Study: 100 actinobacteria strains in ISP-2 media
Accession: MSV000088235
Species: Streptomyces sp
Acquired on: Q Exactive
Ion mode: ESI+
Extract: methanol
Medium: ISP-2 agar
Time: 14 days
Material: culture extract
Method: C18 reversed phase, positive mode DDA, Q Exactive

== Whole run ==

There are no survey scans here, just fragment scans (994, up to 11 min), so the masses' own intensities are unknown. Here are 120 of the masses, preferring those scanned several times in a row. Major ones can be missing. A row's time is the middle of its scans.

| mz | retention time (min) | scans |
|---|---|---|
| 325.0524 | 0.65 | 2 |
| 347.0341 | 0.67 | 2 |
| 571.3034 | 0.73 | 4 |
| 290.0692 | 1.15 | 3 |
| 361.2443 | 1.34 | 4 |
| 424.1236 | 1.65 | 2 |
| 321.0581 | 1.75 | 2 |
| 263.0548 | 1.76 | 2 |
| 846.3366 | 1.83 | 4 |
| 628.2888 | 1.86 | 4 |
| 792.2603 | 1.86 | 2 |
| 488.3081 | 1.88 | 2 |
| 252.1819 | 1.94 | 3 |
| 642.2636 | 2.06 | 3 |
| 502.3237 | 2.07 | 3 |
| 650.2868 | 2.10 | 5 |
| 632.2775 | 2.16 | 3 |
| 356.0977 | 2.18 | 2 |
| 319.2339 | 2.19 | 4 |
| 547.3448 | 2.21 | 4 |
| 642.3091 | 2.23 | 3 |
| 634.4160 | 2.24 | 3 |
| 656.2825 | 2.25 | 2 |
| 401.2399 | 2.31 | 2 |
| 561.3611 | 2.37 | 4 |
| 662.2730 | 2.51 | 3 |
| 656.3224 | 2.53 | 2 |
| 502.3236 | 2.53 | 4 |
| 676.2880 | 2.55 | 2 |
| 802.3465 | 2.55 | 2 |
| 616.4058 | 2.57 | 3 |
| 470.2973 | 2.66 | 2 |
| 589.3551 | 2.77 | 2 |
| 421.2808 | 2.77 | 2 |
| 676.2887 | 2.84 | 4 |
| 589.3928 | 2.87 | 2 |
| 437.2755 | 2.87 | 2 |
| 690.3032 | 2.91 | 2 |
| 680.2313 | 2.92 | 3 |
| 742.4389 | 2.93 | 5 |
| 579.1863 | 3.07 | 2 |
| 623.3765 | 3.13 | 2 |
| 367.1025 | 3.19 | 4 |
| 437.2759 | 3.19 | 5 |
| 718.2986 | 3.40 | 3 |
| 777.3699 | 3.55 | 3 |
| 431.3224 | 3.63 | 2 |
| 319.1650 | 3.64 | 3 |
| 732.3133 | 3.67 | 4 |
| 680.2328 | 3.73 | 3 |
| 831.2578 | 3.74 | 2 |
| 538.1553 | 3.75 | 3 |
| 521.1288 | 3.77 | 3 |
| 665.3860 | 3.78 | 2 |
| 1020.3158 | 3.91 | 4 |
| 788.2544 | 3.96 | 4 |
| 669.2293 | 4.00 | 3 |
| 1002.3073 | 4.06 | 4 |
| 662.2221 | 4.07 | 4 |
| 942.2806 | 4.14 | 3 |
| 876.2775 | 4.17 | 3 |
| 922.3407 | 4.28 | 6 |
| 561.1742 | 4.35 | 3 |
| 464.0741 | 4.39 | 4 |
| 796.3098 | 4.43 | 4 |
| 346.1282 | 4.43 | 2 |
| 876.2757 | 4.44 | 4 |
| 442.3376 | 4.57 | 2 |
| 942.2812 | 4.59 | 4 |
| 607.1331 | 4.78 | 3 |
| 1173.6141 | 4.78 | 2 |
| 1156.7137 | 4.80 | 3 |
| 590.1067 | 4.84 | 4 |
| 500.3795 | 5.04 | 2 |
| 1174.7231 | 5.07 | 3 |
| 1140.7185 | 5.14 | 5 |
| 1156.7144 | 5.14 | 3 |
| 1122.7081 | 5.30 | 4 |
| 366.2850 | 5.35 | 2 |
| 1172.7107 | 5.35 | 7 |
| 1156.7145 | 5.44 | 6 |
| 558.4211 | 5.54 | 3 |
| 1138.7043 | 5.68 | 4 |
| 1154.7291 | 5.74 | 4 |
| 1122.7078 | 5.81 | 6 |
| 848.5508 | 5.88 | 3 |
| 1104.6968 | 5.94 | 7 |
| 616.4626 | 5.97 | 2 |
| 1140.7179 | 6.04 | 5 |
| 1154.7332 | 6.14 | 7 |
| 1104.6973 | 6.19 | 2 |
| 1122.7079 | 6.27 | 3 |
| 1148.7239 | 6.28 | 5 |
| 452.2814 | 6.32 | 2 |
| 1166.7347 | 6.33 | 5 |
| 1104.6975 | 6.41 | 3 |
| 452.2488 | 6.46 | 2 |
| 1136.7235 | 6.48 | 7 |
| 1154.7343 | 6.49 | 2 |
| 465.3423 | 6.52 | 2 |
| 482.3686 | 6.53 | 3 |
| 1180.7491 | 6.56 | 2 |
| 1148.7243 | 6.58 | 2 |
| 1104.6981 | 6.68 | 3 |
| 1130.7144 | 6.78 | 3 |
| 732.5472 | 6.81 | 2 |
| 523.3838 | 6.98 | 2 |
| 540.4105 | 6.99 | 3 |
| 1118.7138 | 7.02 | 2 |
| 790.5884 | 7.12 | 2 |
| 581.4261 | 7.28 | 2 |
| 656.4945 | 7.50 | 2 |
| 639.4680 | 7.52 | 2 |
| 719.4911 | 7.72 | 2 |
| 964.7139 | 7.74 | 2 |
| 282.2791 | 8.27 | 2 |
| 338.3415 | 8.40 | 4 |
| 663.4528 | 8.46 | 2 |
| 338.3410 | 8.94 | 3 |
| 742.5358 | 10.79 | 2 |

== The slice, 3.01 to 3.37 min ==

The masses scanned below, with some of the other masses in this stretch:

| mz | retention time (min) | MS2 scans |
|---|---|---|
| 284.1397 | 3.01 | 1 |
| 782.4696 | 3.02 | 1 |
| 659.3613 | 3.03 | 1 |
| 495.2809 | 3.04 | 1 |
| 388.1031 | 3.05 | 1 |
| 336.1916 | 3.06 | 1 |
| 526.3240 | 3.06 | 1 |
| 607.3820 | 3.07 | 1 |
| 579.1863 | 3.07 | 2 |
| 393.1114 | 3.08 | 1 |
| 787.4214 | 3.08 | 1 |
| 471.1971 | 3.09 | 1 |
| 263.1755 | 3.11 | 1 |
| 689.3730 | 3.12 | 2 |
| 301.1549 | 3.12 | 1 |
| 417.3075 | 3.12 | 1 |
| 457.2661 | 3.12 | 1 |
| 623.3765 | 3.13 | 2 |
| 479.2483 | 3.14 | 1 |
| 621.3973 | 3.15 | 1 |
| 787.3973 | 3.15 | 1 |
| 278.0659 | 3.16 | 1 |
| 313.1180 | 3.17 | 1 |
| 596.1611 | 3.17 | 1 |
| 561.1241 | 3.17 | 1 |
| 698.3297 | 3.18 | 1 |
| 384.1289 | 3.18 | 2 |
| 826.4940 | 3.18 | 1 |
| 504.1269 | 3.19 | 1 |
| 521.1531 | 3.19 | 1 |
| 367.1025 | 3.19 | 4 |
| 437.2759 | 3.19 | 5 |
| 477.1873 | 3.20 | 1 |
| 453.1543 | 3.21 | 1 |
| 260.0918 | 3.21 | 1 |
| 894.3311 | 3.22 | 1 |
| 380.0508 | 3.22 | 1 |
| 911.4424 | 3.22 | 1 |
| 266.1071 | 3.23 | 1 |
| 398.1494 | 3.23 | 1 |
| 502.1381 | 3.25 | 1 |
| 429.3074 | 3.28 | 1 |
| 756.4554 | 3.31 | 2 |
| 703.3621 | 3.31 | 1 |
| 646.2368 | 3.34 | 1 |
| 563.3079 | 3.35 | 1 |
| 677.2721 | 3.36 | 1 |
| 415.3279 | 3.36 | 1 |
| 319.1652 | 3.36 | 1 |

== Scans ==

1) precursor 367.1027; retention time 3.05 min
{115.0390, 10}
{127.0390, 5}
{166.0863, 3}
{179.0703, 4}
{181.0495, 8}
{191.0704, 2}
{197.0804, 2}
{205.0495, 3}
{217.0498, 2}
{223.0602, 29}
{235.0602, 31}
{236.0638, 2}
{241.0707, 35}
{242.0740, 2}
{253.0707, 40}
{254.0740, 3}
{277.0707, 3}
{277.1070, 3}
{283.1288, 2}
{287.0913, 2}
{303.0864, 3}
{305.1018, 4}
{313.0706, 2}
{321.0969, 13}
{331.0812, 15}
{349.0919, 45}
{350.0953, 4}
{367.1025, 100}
Composition C17H19O9+; not identified further.
Peaks: 367.1025 precursor | 349.0919 C17H17O8+ (loss of H2O) | 331.0812 C17H15O7+ (loss of 2 H2O) | 321.0969 C16H17O7+ (loss of CH2O2) | 313.0706 C17H13O6+ (loss of 3 H2O) | 305.1018 C16H17O6+ (loss of CH2O3) | 303.0864 C16H15O6+ (loss of CH2O2 + H2O) | 287.0913 C16H15O5+ (loss of CH4O4) | 277.1070 C15H17O5+ (loss of C2H2O4) | 277.0707 C14H13O6+ (loss of C3H6O3) | 253.0707 C12H13O6+ | 241.0707 C11H13O6+ | 235.0602 C12H11O5+ | 223.0602 C11H11O5+ | 217.0498 C12H9O4+ | 205.0495 C11H9O4+ | 181.0495 C9H9O4+ | 179.0703 C10H11O3+ | 127.0390 C6H7O3+ | 115.0390 C5H7O3+

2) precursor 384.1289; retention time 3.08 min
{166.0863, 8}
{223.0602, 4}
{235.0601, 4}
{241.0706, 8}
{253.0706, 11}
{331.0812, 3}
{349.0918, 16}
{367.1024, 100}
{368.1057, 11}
Likely formula C17H18O9 ([M+NH4]+, ion C17H22NO9+).
Peaks: 367.1024 C17H19O9+ (loss of NH3) | 349.0918 C17H17O8+ (loss of H2O + NH3) | 253.0706 C12H13O6+ | 241.0706 C11H13O6+ | 223.0602 C11H11O5+ | 166.0863 C9H12NO2+

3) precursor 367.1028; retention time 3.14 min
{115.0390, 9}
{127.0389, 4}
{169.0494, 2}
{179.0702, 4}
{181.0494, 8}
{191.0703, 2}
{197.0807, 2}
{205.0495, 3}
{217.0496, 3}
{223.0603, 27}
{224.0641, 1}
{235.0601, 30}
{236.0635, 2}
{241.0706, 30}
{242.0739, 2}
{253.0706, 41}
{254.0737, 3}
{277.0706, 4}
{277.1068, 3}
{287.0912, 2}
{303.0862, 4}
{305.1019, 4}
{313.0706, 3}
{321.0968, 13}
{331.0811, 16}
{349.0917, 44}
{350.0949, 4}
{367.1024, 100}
Elutes with scan 2, and together they fit one molecule, C17H18O9, as [M+NH4]+ there and [M+H]+ here. That would make the ion C17H19O9+.
Peaks: 367.1024 precursor | 349.0917 C17H17O8+ (loss of H2O) | 331.0811 C17H15O7+ (loss of 2 H2O) | 321.0968 C16H17O7+ (loss of CH2O2) | 313.0706 C17H13O6+ (loss of 3 H2O) | 305.1019 C16H17O6+ (loss of CH2O3) | 303.0862 C16H15O6+ (loss of CH2O2 + H2O) | 287.0912 C16H15O5+ (loss of CH4O4) | 277.1068 C15H17O5+ (loss of C2H2O4) | 277.0706 C14H13O6+ (loss of C3H6O3) | 253.0706 C12H13O6+ | 241.0706 C11H13O6+ | 235.0601 C12H11O5+ | 223.0603 C11H11O5+ | 217.0496 C12H9O4+ | 205.0495 C11H9O4+ | 181.0494 C9H9O4+ | 179.0702 C10H11O3+ | 127.0389 C6H7O3+ | 115.0390 C5H7O3+

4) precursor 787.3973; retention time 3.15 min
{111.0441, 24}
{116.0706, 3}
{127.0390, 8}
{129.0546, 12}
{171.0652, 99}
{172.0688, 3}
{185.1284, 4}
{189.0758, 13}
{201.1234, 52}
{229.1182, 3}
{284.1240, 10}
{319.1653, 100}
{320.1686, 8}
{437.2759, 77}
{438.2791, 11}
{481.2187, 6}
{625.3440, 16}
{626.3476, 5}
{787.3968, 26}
Precursor loses C6H10O5 to 625.3440. By mass alone: 129.0546 C6H9O3+, 127.0390 C6H7O3+, 111.0441 C6H7O2+.

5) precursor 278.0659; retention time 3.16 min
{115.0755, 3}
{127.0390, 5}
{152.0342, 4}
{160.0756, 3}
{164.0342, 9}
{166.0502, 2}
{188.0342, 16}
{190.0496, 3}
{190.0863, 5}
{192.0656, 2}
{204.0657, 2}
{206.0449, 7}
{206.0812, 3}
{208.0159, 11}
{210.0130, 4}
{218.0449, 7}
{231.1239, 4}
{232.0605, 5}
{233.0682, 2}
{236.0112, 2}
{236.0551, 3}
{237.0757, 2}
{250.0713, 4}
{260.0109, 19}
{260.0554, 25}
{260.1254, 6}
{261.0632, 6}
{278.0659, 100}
Likely formula C13H11NO6 ([M+H]+, ion C13H12NO6+).
Peaks: 278.0659 precursor | 261.0632 C13H11NO5+• | 260.0554 C13H10NO5+ (loss of H2O) | 250.0713 C12H12NO5+ (loss of CO) | 236.0551 C11H10NO5+ (loss of C2H2O) | 232.0605 C12H10NO4+ (loss of CH2O2) | 218.0449 C11H8NO4+ (loss of C2H4O2) | 206.0812 C11H12NO3+ (loss of C2O3) | 206.0449 C10H8NO4+ (loss of C3H4O2) | 204.0657 C11H10NO3+ (loss of C2H2O3) | 192.0656 C10H10NO3+ (loss of C3H2O3) | 190.0863 C11H12NO2+ (loss of C2O4) | 190.0496 C10H8NO3+ (loss of C3H4O3) | 188.0342 C10H6NO3+ (loss of C3H6O3) | 166.0502 C8H8NO3+ | 164.0342 C8H6NO3+ | 160.0756 C10H10NO+ | 152.0342 C7H6NO3+ | 127.0390 C6H7O3+

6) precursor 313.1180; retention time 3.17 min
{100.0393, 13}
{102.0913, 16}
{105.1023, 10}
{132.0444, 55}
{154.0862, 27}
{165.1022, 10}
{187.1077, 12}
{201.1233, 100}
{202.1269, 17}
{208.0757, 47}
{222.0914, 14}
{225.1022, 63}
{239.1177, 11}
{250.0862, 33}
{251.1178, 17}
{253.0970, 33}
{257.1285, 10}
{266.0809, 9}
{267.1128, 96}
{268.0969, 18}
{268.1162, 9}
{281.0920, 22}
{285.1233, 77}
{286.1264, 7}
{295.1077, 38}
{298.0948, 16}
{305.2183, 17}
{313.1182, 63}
Likely formula C17H16N2O4 ([M+H]+, ion C17H17N2O4+).
Peaks: 313.1182 precursor | 298.0948 C16H14N2O4+• | 295.1077 C17H15N2O3+ (loss of H2O) | 285.1233 C16H17N2O3+ (loss of CO) | 281.0920 C16H13N2O3+ (loss of CH4O) | 268.0969 C16H14NO3+ (loss of CH3NO) | 267.1128 C16H15N2O2+ (loss of CH2O2) | 266.0809 C16H12NO3+ (loss of CH5NO) | 257.1285 C15H17N2O2+ (loss of C2O2) | 253.0970 C15H13N2O2+ (loss of C2H4O2) | 251.1178 C16H15N2O+ (loss of CH2O3) | 250.0862 C16H12NO2+ (loss of CH5NO2) | 239.1177 C15H15N2O+ (loss of C2H2O3) | 225.1022 C14H13N2O+ (loss of C3H4O3) | 222.0914 C15H12NO+ (loss of C2H5NO3) | 208.0757 C14H10NO+ | 165.1022 C9H13N2O+ | 154.0862 C8H12NO2+ | 132.0444 C8H6NO+ | 100.0393 C4H6NO2+

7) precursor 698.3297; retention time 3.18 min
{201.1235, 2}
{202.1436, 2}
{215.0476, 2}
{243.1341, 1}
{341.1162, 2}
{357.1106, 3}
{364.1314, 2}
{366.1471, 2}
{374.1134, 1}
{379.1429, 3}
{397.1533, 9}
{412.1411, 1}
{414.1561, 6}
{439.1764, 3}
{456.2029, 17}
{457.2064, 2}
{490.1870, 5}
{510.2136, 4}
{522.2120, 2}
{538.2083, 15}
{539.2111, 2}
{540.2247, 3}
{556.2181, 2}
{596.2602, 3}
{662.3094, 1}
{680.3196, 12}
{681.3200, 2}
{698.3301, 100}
Precursor loses H2O to 680.3196. Candidate ion formulas, none certain: C39H49NNaO9+, score 0.14.

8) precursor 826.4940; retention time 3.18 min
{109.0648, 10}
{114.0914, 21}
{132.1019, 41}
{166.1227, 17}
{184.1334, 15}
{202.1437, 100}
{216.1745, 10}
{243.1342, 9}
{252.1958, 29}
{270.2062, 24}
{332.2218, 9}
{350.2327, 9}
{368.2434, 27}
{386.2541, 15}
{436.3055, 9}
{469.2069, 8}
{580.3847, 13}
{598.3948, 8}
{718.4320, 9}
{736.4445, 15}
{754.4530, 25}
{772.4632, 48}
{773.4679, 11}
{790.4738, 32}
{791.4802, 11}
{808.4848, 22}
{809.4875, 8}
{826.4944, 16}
Tentative composition C43H72NO14+.
Structure candidates for C43H71NO14 [M+H]+, most likely first: CCC1OC(=O)CC2OCC=CCOCCC(CC(C)C(=O)C=CC(C)=CC1COC1OC(C)C(O)C(OC)C1OC)C(OC1OC(C)C(O)C(N(C)C)C1O)C2C: 0.13 | none of these: 0.87
Peaks: 826.4944 precursor | 808.4848 C43H70NO13+ (loss of H2O) | 791.4802 C43H69NO12+• | 790.4738 C43H68NO12+ (loss of 2 H2O) | 772.4632 C43H66NO11+ (loss of 3 H2O) | 754.4530 C43H64NO10+ | 598.3948 C32H56NO9+ | 580.3847 C32H54NO8+ | 469.2069 C23H33O10+ | 436.3055 C25H42NO5+ | 386.2541 C20H36NO6+ | 368.2434 C20H34NO5+ | 350.2327 C20H32NO4+ | 332.2218 C20H30NO3+ | 270.2062 C15H28NO3+ | 252.1958 C15H26NO2+ | 216.1745 C15H22N+ | 202.1437 C10H20NO3+ | 184.1334 C10H18NO2+ | 166.1227 C10H16NO+ | 132.1019 C6H14NO2+ | 114.0914 C6H12NO+ | 109.0648 C7H9O+

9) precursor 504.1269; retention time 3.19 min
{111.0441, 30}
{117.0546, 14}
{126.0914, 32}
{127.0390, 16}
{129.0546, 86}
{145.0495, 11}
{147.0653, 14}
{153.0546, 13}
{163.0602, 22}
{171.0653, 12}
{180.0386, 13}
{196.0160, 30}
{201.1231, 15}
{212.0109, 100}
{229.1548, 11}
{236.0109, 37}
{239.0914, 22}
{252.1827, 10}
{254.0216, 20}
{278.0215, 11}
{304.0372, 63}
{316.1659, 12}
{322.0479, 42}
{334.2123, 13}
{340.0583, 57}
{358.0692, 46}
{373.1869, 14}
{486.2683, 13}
Precursor loses C6H10O4 to 358.0692. By mass alone: 153.0546 C8H9O3+, 129.0546 C6H9O3+, 127.0390 C6H7O3+, 126.0914 C7H12NO+, 117.0546 C5H9O3+, 111.0441 C6H7O2+. Candidate ion formulas, none certain: C25H23NNaO9+, score 0.11.

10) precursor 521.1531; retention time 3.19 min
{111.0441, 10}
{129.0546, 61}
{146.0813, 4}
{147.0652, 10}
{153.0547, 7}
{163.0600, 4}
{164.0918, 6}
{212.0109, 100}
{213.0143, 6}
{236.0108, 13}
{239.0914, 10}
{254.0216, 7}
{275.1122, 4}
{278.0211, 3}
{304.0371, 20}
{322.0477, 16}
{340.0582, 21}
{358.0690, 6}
By mass alone: 153.0547 C8H9O3+, 129.0546 C6H9O3+, 111.0441 C6H7O2+. Candidate ion formulas, none certain: C25H26N2NaO9+, score 0.14.

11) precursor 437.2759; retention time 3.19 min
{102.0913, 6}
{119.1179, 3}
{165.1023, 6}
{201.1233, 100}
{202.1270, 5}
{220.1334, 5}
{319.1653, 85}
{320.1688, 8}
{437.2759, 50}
[M+H]+ of C22H36N4O5, probably legonoxamine D, NCCCCCN(O)C(=O)CCC(=O)NCCCCCN(O)C(=O)Cc1ccccc1.
Structure candidates for C22H36N4O5 [M+H]+, most likely first: legonoxamine D, NCCCCCN(O)C(=O)CCC(=O)NCCCCCN(O)C(=O)Cc1ccccc1: 0.86 | none of these: 0.14
Peaks: 437.2759 precursor | 319.1653 C17H23N2O4+ (piece *C(=O)CCC(=O)NCCCCCN(O)C(=O)Cc1ccccc1) | 220.1334 C13H18NO2+ (piece *CCCCCN(O)C(=O)Cc1ccccc1) | 201.1233 C9H17N2O3+ (piece *C(=O)CCC(=O)N(O)CCCCCN) | 165.1023 C9H13N2O+ | 102.0913 C5H12NO+

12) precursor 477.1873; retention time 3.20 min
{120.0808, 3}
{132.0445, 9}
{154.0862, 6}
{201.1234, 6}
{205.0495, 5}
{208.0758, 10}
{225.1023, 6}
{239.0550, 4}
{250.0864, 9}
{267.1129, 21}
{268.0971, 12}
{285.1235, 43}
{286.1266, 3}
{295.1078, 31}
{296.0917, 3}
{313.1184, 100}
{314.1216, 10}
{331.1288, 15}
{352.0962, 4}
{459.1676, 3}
Precursor loses C6H10O4 to 331.1288. By mass alone: 154.0862 C8H12NO2+. Candidate ion formulas, none certain: C24H33N2O4S2+, score 0.37; C23H29N2O9+, score 0.34.

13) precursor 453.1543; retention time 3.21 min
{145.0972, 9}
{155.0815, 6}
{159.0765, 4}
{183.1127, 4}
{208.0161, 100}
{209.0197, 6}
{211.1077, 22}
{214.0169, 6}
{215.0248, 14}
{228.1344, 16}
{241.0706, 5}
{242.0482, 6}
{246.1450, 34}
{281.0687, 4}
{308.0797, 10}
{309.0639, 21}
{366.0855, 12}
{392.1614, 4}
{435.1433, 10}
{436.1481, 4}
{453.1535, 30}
By mass alone: 155.0815 C7H11N2O2+, 145.0972 C6H13N2O2+.

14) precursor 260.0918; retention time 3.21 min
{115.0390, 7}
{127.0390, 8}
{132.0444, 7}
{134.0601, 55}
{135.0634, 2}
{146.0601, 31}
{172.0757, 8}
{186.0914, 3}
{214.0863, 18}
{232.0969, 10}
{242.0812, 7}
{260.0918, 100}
Likely formula C14H13NO4 ([M+H]+, ion C14H14NO4+).
Structure candidates for C14H13NO4 [M+H]+, most likely first: O=C1CCC(COc2c[nH]c3ccccc23)OC1=O (in silico): 0.08 | CC1=CC(OCC2C(=O)Nc3ccccc32)OC1=O: 0.05 | none of these: 0.87
Peaks: 260.0918 precursor | 242.0812 C14H12NO3+ (loss of H2O) | 232.0969 C13H14NO3+ (loss of CO) | 214.0863 C13H12NO2+ (loss of CH2O2) | 186.0914 C12H12NO+ (loss of C2H2O3) | 172.0757 C11H10NO+ (loss of C3H4O3) | 146.0601 C9H8NO+ | 134.0601 C8H8NO+ | 132.0444 C8H6NO+ | 127.0390 C6H7O3+ | 115.0390 C5H7O3+

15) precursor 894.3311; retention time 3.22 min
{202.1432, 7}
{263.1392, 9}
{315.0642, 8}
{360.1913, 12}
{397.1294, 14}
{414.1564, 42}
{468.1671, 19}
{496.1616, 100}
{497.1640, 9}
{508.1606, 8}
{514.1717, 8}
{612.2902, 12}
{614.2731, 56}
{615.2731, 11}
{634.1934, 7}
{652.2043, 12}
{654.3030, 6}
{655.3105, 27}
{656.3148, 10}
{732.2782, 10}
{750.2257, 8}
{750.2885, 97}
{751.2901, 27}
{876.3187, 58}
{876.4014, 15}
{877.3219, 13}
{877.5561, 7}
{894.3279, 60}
Precursor loses H2O to 876.3187.

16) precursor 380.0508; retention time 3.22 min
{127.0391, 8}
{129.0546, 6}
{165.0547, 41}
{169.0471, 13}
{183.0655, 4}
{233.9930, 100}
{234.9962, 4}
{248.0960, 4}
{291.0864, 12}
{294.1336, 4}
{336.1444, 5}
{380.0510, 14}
Precursor loses C6H10O4 to 233.9930. By mass alone: 129.0546 C6H9O3+, 127.0391 C6H7O3+.

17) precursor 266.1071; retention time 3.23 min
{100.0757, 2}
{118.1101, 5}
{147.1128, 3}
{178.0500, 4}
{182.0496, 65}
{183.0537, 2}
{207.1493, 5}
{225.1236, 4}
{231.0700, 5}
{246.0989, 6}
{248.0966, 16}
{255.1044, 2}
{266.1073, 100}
[M+H]+ of C11H15N5OS, probably CSc1nc(NCC=C(C)CO)c2[nH]cnc2n1.
Structure candidates for C11H15N5OS [M+H]+, most likely first: CSc1nc(NCC=C(C)CO)c2[nH]cnc2n1: 0.76 | none of these: 0.24
Peaks: 266.1073 precursor | 248.0966 C11H14N5S+ (loss of H2O) | 231.0700 C11H11N4S+ (loss of H2O + NH3) | 182.0496 C6H8N5S+ (piece *Nc1nc(SC)nc2nc[nH]c12)

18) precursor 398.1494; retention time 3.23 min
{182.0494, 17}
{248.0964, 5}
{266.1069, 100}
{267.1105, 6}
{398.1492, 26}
[M+H]+ of C16H23N5O5S, probably 2-Methylthioribosyl-trans-zeatin, CSc1nc(NCC=C(C)CO)c2ncn(C3OC(CO)C(O)C3O)c2n1.
Structure candidates for C16H23N5O5S [M+H]+, most likely first: 2-Methylthioribosyl-trans-zeatin, CSc1nc(NCC=C(C)CO)c2ncn(C3OC(CO)C(O)C3O)c2n1: 0.71 | none of these: 0.29
Peaks: 398.1492 precursor | 266.1069 C11H16N5OS+ (piece *n1cnc2c(NCC=C(C)CO)nc(SC)nc21) | 182.0494 C6H8N5S+

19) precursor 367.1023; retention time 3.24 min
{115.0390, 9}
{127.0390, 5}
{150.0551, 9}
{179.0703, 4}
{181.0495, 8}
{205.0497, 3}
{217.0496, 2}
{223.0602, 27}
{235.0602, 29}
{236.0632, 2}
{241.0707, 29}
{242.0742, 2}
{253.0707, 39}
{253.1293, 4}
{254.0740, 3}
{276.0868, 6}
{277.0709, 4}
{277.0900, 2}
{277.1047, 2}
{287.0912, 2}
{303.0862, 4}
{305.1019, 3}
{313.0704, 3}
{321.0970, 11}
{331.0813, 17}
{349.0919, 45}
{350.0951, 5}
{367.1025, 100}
Comes out with scan 2, and the two masses fit one molecule, C17H18O9, as [M+NH4]+ there and [M+H]+ here. That would make the ion C17H19O9+.
Peaks: 367.1025 precursor | 349.0919 C17H17O8+ (loss of H2O) | 331.0813 C17H15O7+ (loss of 2 H2O) | 321.0970 C16H17O7+ (loss of CH2O2) | 313.0704 C17H13O6+ (loss of 3 H2O) | 305.1019 C16H17O6+ (loss of CH2O3) | 303.0862 C16H15O6+ (loss of CH2O2 + H2O) | 287.0912 C16H15O5+ (loss of CH4O4) | 277.0709 C14H13O6+ (loss of C3H6O3) | 253.0707 C12H13O6+ | 241.0707 C11H13O6+ | 235.0602 C12H11O5+ | 223.0602 C11H11O5+ | 217.0496 C12H9O4+ | 205.0497 C11H9O4+ | 181.0495 C9H9O4+ | 179.0703 C10H11O3+ | 127.0390 C6H7O3+ | 115.0390 C5H7O3+

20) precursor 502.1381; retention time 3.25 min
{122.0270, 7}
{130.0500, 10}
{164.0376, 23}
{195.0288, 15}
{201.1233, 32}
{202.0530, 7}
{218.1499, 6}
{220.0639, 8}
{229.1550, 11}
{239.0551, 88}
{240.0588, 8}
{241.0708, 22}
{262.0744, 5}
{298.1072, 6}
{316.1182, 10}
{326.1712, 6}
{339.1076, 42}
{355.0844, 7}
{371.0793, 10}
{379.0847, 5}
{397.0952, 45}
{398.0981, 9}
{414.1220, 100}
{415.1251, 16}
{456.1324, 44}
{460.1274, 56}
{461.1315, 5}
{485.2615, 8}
Precursor loses C2H2O to 460.1274, CH2O2 to 456.1324. By mass alone: 130.0500 C5H8NO3+.

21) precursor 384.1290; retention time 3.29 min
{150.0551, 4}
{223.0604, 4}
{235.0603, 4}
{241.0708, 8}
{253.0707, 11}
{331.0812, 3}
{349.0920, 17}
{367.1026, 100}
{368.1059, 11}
Likely formula C17H18O9 ([M+NH4]+, ion C17H22NO9+).
Peaks: 367.1026 C17H19O9+ (loss of NH3) | 349.0920 C17H17O8+ (loss of H2O + NH3) | 253.0707 C12H13O6+ | 241.0708 C11H13O6+ | 235.0603 C12H11O5+ | 150.0551 C8H8NO2+

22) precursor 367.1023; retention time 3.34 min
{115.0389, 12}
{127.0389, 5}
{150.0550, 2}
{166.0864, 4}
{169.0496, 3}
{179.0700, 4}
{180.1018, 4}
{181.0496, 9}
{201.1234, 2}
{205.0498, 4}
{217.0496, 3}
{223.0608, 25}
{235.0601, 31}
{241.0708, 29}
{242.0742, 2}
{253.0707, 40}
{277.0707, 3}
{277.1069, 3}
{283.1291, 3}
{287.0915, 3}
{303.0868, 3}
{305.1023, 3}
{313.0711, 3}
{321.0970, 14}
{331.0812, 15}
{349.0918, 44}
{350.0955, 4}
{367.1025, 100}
This mass peaks at the same time as that of scan 2, and together they fit one molecule, C17H18O9, as [M+NH4]+ there and [M+H]+ here. The ion is then C17H19O9+.
Peaks: 367.1025 precursor | 349.0918 C17H17O8+ (loss of H2O) | 331.0812 C17H15O7+ (loss of 2 H2O) | 321.0970 C16H17O7+ (loss of CH2O2) | 313.0711 C17H13O6+ (loss of 3 H2O) | 305.1023 C16H17O6+ (loss of CH2O3) | 303.0868 C16H15O6+ (loss of CH2O2 + H2O) | 287.0915 C16H15O5+ (loss of CH4O4) | 277.1069 C15H17O5+ (loss of C2H2O4) | 277.0707 C14H13O6+ (loss of C3H6O3) | 253.0707 C12H13O6+ | 241.0708 C11H13O6+ | 235.0601 C12H11O5+ | 223.0608 C11H11O5+ | 217.0496 C12H9O4+ | 205.0498 C11H9O4+ | 181.0496 C9H9O4+ | 179.0700 C10H11O3+ | 169.0496 C8H9O4+ | 127.0389 C6H7O3+ | 115.0389 C5H7O3+

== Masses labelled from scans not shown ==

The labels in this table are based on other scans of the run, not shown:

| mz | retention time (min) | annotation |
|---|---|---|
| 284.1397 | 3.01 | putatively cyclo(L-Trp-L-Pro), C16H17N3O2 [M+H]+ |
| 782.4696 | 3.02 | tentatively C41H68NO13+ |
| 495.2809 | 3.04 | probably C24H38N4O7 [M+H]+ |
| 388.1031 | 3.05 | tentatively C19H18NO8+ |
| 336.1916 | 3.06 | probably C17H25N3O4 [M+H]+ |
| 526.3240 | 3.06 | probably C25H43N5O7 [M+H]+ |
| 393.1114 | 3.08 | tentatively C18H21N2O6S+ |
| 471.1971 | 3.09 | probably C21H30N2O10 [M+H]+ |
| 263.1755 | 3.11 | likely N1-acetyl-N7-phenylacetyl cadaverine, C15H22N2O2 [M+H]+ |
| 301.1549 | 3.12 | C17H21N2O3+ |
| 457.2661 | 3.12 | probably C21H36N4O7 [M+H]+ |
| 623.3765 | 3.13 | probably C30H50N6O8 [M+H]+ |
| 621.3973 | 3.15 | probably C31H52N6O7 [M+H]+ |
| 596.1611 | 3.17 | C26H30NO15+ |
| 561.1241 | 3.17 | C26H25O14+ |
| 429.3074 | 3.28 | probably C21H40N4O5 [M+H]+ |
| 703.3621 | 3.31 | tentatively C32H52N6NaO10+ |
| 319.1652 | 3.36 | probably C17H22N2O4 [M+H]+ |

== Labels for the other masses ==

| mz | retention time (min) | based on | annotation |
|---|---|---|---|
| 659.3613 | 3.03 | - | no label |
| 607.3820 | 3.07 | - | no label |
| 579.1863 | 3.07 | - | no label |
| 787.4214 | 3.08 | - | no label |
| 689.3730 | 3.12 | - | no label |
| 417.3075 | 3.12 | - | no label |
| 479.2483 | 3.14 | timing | probably [M+Na]+ of the molecule that gives 457.2661 (C21H36N4O7) |
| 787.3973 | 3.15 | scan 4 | no label |
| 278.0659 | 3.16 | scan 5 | probably C13H11NO6 [M+H]+ |
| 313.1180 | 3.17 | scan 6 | probably C17H16N2O4 [M+H]+ |
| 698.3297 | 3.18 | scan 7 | no label |
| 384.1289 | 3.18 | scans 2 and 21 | probably C17H18O9 [M+NH4]+ |
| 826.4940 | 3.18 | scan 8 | tentatively C43H72NO14+ |
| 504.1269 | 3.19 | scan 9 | no label |
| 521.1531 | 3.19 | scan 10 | no label |
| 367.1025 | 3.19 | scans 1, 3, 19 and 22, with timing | probably [M+H]+ of the molecule that gives 384.1289 (C17H18O9) |
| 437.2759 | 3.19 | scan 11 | likely legonoxamine D, C22H36N4O5 [M+H]+ |
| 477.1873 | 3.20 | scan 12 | no label |
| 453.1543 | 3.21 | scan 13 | no label |
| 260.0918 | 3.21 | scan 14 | probably C14H13NO4 [M+H]+ |
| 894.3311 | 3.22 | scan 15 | no label |
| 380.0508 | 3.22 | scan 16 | no label |
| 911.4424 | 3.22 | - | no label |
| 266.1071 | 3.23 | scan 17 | likely CSc1nc(NCC=C(C)CO)c2[nH]cnc2n1, C11H15N5OS [M+H]+ |
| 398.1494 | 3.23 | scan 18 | likely 2-Methylthioribosyl-trans-zeatin, C16H23N5O5S [M+H]+ |
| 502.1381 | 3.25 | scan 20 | no label |
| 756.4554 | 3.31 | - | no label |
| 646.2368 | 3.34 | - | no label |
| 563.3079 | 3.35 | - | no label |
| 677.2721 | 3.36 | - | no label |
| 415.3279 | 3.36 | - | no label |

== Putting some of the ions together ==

- At 3.12 min, 2 masses probably come from one molecule, C21H36N4O7: 457.2661 [M+H]+ and 479.2483 [M+Na]+.
- At 3.18 min, 2 masses probably come from one molecule, C17H18O9: 384.1289 [M+NH4]+ and 367.1025 [M+H]+.